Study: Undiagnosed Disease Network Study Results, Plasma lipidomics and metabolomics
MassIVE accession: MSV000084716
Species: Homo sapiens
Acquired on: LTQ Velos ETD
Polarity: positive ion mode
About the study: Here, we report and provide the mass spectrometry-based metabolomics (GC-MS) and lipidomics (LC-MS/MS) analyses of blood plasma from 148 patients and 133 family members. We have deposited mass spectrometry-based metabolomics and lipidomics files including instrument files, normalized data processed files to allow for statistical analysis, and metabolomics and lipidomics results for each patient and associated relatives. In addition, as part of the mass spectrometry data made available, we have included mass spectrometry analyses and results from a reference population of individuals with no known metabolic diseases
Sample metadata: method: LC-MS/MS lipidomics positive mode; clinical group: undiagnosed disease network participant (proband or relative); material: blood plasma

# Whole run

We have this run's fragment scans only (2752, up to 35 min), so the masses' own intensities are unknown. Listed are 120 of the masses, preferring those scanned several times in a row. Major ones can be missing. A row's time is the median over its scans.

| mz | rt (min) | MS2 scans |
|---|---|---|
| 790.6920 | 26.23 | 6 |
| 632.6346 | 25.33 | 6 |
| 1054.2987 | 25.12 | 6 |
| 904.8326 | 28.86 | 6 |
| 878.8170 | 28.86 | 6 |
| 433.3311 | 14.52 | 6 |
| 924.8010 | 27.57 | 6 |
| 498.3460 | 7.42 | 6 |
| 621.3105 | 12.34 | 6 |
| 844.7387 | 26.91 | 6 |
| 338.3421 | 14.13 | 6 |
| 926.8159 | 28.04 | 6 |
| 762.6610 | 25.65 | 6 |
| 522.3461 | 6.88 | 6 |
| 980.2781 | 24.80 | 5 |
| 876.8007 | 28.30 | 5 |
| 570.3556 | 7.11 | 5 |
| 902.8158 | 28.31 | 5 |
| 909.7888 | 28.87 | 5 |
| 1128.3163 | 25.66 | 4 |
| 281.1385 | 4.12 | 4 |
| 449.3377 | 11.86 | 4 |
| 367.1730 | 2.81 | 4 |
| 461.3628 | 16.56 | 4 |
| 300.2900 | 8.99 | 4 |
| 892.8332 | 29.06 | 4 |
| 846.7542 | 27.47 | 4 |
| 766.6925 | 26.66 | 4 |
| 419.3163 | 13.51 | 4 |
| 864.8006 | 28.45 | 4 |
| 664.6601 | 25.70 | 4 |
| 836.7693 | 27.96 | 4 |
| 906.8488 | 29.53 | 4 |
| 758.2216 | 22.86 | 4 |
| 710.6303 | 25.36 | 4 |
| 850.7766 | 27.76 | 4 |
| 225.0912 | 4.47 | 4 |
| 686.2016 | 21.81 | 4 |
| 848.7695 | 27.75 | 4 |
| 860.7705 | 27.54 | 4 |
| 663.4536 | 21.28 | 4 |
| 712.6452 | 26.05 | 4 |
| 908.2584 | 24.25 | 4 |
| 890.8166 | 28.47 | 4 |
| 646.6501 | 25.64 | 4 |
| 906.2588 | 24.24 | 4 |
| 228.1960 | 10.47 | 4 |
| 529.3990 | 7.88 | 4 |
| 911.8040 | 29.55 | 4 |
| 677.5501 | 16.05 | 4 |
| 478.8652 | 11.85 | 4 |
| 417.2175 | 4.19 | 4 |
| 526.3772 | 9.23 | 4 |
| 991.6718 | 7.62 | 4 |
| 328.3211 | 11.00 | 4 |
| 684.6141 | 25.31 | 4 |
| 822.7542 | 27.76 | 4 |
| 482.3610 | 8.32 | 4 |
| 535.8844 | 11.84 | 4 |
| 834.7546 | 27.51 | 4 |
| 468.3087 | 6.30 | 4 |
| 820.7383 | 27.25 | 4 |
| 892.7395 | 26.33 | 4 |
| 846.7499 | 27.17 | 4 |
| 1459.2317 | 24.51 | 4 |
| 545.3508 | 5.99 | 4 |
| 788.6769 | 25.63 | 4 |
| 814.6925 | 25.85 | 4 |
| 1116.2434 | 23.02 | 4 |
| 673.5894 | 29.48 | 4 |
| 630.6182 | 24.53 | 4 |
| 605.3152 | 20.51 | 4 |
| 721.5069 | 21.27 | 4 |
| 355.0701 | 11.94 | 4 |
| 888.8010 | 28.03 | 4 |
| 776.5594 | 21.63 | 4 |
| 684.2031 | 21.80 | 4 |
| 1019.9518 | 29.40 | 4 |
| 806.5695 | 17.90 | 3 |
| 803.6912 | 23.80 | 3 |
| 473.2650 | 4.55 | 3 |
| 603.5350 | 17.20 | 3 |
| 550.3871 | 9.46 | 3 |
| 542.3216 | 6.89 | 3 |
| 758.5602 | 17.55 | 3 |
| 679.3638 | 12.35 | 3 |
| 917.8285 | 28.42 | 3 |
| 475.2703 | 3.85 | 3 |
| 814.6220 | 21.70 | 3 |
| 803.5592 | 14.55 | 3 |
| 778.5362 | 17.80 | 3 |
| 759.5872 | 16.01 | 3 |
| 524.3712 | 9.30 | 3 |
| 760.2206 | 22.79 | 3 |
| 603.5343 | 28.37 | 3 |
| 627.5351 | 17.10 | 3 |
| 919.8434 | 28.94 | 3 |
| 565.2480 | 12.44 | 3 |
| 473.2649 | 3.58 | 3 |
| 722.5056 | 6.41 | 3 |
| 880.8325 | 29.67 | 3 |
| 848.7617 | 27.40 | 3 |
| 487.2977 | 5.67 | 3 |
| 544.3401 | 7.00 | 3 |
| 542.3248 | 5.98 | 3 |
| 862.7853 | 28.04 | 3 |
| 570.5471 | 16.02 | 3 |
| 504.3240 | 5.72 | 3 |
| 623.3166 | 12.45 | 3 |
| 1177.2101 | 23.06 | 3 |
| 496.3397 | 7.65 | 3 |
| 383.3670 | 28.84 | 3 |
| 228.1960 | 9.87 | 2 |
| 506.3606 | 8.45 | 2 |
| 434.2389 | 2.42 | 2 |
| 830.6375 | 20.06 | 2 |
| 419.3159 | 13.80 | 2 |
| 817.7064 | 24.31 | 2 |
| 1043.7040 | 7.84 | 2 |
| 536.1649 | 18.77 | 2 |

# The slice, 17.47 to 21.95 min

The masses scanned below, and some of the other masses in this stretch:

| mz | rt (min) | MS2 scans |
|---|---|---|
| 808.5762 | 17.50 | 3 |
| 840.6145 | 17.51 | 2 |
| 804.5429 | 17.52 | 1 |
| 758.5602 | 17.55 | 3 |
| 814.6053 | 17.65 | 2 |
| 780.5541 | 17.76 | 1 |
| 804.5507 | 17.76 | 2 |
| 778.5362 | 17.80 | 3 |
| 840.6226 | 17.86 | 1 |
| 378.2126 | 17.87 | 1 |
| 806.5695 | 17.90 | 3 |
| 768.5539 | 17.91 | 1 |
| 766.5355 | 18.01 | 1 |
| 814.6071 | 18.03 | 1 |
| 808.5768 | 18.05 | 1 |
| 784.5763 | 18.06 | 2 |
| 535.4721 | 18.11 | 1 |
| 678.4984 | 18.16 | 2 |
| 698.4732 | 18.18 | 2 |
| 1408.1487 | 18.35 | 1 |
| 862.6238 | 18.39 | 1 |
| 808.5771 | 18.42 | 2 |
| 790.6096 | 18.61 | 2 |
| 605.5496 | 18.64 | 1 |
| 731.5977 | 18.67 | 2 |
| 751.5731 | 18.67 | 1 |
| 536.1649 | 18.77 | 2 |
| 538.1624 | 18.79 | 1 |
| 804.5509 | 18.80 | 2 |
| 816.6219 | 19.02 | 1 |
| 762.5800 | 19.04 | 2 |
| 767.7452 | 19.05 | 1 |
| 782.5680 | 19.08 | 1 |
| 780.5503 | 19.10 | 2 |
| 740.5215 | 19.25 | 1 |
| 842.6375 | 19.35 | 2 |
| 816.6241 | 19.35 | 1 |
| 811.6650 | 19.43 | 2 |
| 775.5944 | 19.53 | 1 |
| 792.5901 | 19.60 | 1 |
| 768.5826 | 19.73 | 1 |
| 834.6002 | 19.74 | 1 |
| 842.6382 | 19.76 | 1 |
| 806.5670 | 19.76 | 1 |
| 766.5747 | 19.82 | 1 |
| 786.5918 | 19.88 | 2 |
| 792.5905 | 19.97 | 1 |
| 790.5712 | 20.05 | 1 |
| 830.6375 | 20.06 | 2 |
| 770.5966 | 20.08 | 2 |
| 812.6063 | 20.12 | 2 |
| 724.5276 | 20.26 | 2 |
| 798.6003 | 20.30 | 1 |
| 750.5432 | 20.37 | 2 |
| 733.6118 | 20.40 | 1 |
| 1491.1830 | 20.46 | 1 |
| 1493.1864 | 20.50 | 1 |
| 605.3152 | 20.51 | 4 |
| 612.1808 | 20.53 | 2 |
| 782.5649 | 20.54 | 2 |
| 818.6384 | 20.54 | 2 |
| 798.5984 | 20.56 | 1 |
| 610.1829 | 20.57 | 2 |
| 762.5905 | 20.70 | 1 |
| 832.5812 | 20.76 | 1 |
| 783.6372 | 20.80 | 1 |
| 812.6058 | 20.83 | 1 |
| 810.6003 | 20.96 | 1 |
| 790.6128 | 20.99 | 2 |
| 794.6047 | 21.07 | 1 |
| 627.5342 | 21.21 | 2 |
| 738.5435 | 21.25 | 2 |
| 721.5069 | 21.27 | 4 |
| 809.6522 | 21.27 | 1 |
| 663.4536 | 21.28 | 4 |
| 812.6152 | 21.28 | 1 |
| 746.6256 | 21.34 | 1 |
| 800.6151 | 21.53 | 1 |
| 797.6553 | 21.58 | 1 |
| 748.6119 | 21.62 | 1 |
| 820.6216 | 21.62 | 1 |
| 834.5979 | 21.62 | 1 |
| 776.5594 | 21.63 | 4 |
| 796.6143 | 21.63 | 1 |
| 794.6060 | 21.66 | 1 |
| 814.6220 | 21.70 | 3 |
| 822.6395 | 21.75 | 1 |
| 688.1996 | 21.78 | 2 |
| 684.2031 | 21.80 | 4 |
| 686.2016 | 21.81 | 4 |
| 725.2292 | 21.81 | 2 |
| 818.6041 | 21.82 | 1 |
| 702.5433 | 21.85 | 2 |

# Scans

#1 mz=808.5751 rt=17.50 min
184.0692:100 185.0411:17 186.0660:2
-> Best ion formula, uncertain: C46H81NO8P+. The selected precursor is its M+2 isotope peak.

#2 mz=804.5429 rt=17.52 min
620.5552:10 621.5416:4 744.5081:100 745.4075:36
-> Probably PC 36:5, C44H78NO8P, as [M+Na]+. The selected precursor is its M+2 isotope peak. Confidence 0.77.

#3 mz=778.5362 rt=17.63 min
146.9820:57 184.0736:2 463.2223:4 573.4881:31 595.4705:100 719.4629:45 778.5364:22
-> Best ion formula, uncertain: C42H78NNaO8P+. Confidence 0.51. Class: Glycerophospholipids.
Assigned peaks: 146.9820 C2H5NaO4P+; 719.4629 C39H69NaO8P+ (C3H9N lost); 778.5364 precursor

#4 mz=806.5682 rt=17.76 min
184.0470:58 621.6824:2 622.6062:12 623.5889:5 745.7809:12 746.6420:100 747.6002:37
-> Best ion formula, uncertain: C46H81NO8P+. A better scan would help confirm this.

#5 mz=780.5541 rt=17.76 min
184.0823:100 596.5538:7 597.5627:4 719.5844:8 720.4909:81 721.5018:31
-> Best ion formula, uncertain: C44H79NO8P+.

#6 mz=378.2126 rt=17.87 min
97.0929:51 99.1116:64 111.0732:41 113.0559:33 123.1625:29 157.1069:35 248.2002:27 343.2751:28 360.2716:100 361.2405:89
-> Best ion formula, uncertain: C17H32NO8+. A better scan would help confirm this.

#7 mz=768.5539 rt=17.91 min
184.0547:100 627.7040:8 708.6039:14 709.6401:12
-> Best ion formula, uncertain: C43H79NO8P+. Much of the strong signal is not assigned to this ion.

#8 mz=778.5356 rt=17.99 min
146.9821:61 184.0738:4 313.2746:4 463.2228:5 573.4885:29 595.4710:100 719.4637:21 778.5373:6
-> Best ion formula, uncertain: C42H78NNaO8P+. Confidence 0.51. Class: Glycerophospholipids.
Assigned peaks: 146.9821 C2H5NaO4P+; 463.2228 C23H37NaO6P+; 719.4637 C39H69NaO8P+ (C3H9N lost); 778.5373 precursor

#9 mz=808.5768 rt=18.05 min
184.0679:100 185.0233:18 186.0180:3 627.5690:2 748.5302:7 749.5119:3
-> Best ion formula, uncertain: C46H81NO8P+. The selected precursor is its M+2 isotope peak.

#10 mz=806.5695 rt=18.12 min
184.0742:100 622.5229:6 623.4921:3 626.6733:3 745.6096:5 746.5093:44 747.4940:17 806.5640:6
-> Probably PC 38:6, C46H80NO8P, as [M+H]+. Confidence 0.86.
Assigned peaks: 184.0742 C5H15NO4P+; 746.5093 C43H73NO7P+ (C3H8O lost); 747.4940 C43H72O8P+ (C3H9N lost); 806.5640 precursor

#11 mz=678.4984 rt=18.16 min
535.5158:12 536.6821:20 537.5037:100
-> Reads as inorganic or metal-containing ion. A better scan would help confirm this. Confidence 0.74.

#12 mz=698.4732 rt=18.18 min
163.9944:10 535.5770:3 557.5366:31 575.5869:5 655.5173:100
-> Composition C36H70NNaO8P+; not identified further. A better scan would help confirm this. Much of the strong signal is not assigned to this ion.

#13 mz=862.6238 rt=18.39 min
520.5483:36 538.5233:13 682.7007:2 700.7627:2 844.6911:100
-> Best ion formula, uncertain: C46H88NO13+. A better scan would help confirm this. Much of the strong signal is not assigned to this ion.

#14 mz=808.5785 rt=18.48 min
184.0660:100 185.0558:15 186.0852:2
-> Best ion formula, uncertain: C46H81NO8P+. The selected precursor is its M+2 isotope peak.

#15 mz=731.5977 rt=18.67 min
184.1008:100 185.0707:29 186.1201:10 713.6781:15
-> Tentatively the lipid SM 36:2;O2 (C41H81N2O6P, [M+H]+). The selected precursor is its M+2 isotope peak. Confidence 0.55.

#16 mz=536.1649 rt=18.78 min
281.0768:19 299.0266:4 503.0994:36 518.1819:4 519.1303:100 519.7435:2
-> Reads as siloxane background ion. A better scan would help confirm this. Confidence 0.93.

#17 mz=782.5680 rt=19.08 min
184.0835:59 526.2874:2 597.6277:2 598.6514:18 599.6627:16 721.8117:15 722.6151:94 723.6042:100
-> Best ion formula, uncertain: C44H81NO8P+. A better scan would help confirm this. Much of the strong signal is not assigned to this ion.

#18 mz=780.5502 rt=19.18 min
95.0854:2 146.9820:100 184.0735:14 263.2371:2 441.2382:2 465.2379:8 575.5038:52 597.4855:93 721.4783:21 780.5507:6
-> Likely formula C42H80NO8P ([M+Na]+, ion C42H80NNaO8P+). Confidence 0.83. Class: Glycerophospholipids.
Assigned peaks: 146.9820 C2H5NaO4P+; 465.2379 C23H39NaO6P+; 721.4783 C39H71NaO8P+ (C3H9N lost); 780.5507 precursor

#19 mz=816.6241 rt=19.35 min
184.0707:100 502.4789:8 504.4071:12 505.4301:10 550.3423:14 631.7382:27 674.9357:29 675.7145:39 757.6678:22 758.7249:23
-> Best ion formula, uncertain: C44H87N3O8P+. This ion alone may not settle the call.

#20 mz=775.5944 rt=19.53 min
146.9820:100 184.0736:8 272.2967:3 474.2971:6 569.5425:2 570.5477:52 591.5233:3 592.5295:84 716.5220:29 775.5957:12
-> Best ion formula, uncertain: C42H84N2O8P+. A better scan would help confirm this. Confidence 0.76.
Assigned peaks: 184.0736 C5H15NO4P+; 474.2971 C24H45NO6P+; 570.5477 C35H72NO4+; 592.5295 C37H70NO4+; 716.5220 C39H75NO8P+ (C3H9N lost); 775.5957 precursor

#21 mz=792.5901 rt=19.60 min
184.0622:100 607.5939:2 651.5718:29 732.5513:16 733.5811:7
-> Best ion formula, uncertain: C46H83NO7P+. A better scan would help confirm this.

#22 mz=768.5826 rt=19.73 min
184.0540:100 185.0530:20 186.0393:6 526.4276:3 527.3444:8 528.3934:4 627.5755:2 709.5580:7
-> Best ion formula, uncertain: C44H81NO7P+. The selected precursor is its M+2 isotope peak.

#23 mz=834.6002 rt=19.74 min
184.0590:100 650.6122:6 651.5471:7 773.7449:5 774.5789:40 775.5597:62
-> Best ion formula, uncertain: C48H85NO8P+. A better scan would help confirm this.

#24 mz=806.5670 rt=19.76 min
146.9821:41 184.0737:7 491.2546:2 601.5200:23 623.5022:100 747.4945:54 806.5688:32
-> Probably PC 36:3, C44H82NO8P, as [M+Na]+. Confidence 0.84.
Assigned peaks: 146.9821 C2H5NaO4P+; 747.4945 C41H73NaO8P+ (C3H9N lost); 806.5688 precursor

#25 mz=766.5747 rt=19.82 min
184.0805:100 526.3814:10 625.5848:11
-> Best ion formula, uncertain: C44H81NO7P+. A better scan would help confirm this.

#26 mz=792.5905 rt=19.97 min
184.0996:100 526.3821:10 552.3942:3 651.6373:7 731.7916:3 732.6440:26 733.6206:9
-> Composition C46H83NO7P+; not identified further. A better scan would help confirm this.

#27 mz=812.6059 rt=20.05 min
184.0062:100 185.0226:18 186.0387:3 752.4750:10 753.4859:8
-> Best ion formula, uncertain: C46H85NO8P+. The selected precursor is its M+2 isotope peak.

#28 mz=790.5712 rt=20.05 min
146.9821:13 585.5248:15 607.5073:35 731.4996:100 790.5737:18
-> Likely formula C44H82NO7P ([M+Na]+, ion C44H82NNaO7P+). Confidence 0.77. Class: Glycerophospholipids.
Assigned peaks: 146.9821 C2H5NaO4P+; 731.4996 C41H73NaO7P+ (C3H9N lost); 790.5737 precursor

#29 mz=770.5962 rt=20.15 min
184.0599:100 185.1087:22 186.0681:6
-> Best ion formula, uncertain: C47H80NO7+. A better scan would help confirm this. Confidence 0.69.
Assigned peaks: 184.0599 C8H10NO4+

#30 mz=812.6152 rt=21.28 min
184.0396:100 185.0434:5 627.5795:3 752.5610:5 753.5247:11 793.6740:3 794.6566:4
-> Probably PC 38:3, C46H86NO8P, as [M+H]+. A better scan would help confirm this. Confidence 0.71.
Assigned peaks: 184.0396 C11H6NO2+; 752.5610 C43H79NO7P+ (C3H8O lost)

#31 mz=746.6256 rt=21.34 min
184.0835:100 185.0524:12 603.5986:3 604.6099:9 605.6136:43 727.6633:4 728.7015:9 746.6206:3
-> Best ion formula, uncertain: C42H86N2O6P+. The selected precursor is its M+1 isotope peak. Confidence 0.55.

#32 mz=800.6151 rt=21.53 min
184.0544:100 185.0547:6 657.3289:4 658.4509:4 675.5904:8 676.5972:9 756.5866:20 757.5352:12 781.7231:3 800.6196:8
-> Best ion formula, uncertain: C45H87NO8P+. A better scan would help confirm this. Much of the strong signal is not assigned to this ion.

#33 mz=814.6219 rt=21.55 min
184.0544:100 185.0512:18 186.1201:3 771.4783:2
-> Best ion formula, uncertain: C46H87NO8P+. The selected precursor is its M+2 isotope peak.

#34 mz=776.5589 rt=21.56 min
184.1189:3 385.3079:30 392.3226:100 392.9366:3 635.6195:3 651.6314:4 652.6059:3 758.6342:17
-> Best ion formula, uncertain: C45H79NO7P+. A better scan would help confirm this.

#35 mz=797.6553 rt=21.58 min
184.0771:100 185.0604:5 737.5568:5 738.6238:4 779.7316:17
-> Probably SM 41:3;O2, C46H89N2O6P, as [M+H]+. A better scan would help confirm this. Confidence 0.75.
Assigned peaks: 185.0604 C12H9O2+

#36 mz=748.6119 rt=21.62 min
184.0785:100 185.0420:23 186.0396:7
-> Best ion formula, uncertain: C42H85NO7P+. The selected precursor is its M+2 isotope peak.

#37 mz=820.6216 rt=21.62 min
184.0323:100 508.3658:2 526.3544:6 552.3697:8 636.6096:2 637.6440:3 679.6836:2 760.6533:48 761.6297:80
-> Best ion formula, uncertain: C48H87NO7P+.

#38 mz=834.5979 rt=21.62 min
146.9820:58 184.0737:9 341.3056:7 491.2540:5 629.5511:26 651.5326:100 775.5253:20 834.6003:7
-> Best ion formula, uncertain: C46H86NNaO8P+. Confidence 0.59. Class: Glycerophospholipids.
Assigned peaks: 146.9820 C2H5NaO4P+; 341.3056 C21H41O3+; 491.2540 C25H41NaO6P+; 775.5253 C43H77NaO8P+ (C3H9N lost); 834.6003 precursor

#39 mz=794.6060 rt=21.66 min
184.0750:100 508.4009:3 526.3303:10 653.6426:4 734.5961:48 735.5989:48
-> Probably PC 38:3, C46H86NO8P, as [M+H-H2O]+. A better scan would help confirm this. Confidence 0.70.
Assigned peaks: 184.0750 C12H10NO+; 526.3303 C28H49NO6P+

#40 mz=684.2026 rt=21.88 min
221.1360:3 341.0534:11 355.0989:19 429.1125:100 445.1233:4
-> Reads as siloxane background ion. A better scan would help confirm this. Confidence 0.93.

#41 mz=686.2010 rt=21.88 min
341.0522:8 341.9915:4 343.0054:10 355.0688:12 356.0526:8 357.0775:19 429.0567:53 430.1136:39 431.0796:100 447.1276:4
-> Reads as siloxane background ion. A better scan would help confirm this. Confidence 0.93.

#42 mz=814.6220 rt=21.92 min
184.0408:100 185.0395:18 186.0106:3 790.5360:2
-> Best ion formula, uncertain: C46H87NO8P+. The selected precursor is its M+2 isotope peak.

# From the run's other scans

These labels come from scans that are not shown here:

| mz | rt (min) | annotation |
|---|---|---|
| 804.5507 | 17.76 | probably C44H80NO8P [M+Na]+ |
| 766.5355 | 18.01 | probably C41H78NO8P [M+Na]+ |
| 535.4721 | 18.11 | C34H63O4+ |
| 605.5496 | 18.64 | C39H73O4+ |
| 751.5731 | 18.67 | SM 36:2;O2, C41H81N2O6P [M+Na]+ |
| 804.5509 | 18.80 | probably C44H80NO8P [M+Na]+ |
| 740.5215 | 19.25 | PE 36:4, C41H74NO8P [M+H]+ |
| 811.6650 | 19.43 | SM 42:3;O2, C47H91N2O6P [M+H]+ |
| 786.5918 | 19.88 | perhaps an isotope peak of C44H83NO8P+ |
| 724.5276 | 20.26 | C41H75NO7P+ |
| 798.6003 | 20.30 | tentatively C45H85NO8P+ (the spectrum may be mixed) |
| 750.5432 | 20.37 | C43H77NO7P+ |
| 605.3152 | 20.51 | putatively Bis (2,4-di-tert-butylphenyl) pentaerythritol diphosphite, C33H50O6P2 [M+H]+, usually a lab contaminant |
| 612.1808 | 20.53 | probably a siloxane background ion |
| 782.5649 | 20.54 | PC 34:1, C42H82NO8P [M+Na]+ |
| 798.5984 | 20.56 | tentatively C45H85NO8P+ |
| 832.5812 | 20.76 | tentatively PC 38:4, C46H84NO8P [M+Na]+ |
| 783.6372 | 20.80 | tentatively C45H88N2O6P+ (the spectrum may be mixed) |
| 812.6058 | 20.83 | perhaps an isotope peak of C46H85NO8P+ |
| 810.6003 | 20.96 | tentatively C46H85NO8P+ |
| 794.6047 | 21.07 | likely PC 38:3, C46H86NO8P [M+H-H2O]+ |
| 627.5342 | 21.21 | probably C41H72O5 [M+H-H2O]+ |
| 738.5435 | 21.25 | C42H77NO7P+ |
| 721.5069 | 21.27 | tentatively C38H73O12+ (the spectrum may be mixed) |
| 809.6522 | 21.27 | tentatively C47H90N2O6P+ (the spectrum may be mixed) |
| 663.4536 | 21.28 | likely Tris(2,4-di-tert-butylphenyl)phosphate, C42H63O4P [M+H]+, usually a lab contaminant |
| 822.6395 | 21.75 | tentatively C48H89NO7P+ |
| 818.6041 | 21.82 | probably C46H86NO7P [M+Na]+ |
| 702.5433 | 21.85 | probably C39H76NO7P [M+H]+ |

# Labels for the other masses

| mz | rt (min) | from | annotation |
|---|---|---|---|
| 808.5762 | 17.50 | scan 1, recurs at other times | perhaps an isotope peak of C46H81NO8P+ (perhaps background, or a peak's tail) |
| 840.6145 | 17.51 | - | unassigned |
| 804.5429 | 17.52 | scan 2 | perhaps an isotope peak of C44H78NNaO8P+ |
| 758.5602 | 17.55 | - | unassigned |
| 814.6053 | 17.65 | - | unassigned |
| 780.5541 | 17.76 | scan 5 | tentatively C44H79NO8P+ |
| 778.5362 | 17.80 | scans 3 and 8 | tentatively C42H78NNaO8P+ |
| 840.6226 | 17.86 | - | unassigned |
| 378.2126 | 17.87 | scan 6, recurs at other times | tentatively C17H32NO8+ (perhaps background, or a peak's tail) |
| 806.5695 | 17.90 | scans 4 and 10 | likely PC 38:6, C46H80NO8P [M+H]+ |
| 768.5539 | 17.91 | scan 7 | tentatively C43H79NO8P+ (the spectrum may be mixed) |
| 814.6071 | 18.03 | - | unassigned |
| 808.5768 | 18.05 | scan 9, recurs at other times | perhaps an isotope peak of C46H81NO8P+ (perhaps background, or a peak's tail) |
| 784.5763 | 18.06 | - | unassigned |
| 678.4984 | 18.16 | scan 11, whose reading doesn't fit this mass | unassigned |
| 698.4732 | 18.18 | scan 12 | probably C36H70NNaO8P+ (the spectrum may be mixed) |
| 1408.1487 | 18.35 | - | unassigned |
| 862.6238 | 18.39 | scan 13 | tentatively C46H88NO13+ (the spectrum may be mixed) |
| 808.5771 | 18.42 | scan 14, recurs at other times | perhaps an isotope peak of C46H81NO8P+ (perhaps background, or a peak's tail) |
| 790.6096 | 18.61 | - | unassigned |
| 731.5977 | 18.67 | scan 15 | perhaps an isotope peak of C41H82N2O6P+ |
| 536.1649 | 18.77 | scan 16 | probably a siloxane background ion |
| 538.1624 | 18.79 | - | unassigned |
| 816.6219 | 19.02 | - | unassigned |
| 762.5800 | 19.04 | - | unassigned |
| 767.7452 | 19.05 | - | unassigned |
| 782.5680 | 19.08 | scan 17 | tentatively C44H81NO8P+ (the spectrum may be mixed) |
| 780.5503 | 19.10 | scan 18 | probably C42H80NO8P [M+Na]+ |
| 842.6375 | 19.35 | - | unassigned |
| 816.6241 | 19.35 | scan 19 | tentatively C44H87N3O8P+ |
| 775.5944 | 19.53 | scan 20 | tentatively C42H84N2O8P+ |
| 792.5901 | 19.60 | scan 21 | tentatively C46H83NO7P+ |
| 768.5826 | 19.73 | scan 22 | perhaps an isotope peak of C44H81NO7P+ |
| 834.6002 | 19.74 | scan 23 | tentatively C48H85NO8P+ |
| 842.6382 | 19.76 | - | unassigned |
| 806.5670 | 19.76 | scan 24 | likely PC 36:3, C44H82NO8P [M+Na]+ |
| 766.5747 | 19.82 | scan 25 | tentatively C44H81NO7P+ |
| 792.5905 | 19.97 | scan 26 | probably C46H83NO7P+ |
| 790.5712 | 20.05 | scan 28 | probably C44H82NO7P [M+Na]+ |
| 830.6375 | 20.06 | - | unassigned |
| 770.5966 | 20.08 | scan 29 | tentatively C47H80NO7+ |
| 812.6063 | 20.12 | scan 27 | perhaps an isotope peak of C46H85NO8P+ |
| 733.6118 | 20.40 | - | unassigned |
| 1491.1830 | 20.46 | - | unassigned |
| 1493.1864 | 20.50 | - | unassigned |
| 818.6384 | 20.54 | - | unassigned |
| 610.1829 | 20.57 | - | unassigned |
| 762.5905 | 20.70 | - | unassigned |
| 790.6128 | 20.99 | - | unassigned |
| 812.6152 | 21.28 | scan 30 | likely PC 38:3, C46H86NO8P [M+H]+ |
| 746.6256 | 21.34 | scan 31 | perhaps an isotope peak of C42H86N2O6P+ |
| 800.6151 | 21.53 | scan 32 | tentatively C45H87NO8P+ (the spectrum may be mixed) |
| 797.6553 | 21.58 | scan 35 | likely SM 41:3;O2, C46H89N2O6P [M+H]+ |
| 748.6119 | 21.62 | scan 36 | perhaps an isotope peak of C42H85NO7P+ |
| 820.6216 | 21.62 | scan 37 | tentatively C48H87NO7P+ |
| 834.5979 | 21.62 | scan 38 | tentatively C46H86NNaO8P+ |
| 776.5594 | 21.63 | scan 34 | tentatively C45H79NO7P+ |
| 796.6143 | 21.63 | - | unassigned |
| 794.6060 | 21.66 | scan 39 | likely PC 38:3, C46H86NO8P [M+H-H2O]+ |
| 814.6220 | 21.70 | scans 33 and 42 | perhaps an isotope peak of C46H87NO8P+ |
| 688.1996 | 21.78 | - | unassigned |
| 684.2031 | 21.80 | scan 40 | probably a siloxane background ion |
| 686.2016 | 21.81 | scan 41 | probably a siloxane background ion |
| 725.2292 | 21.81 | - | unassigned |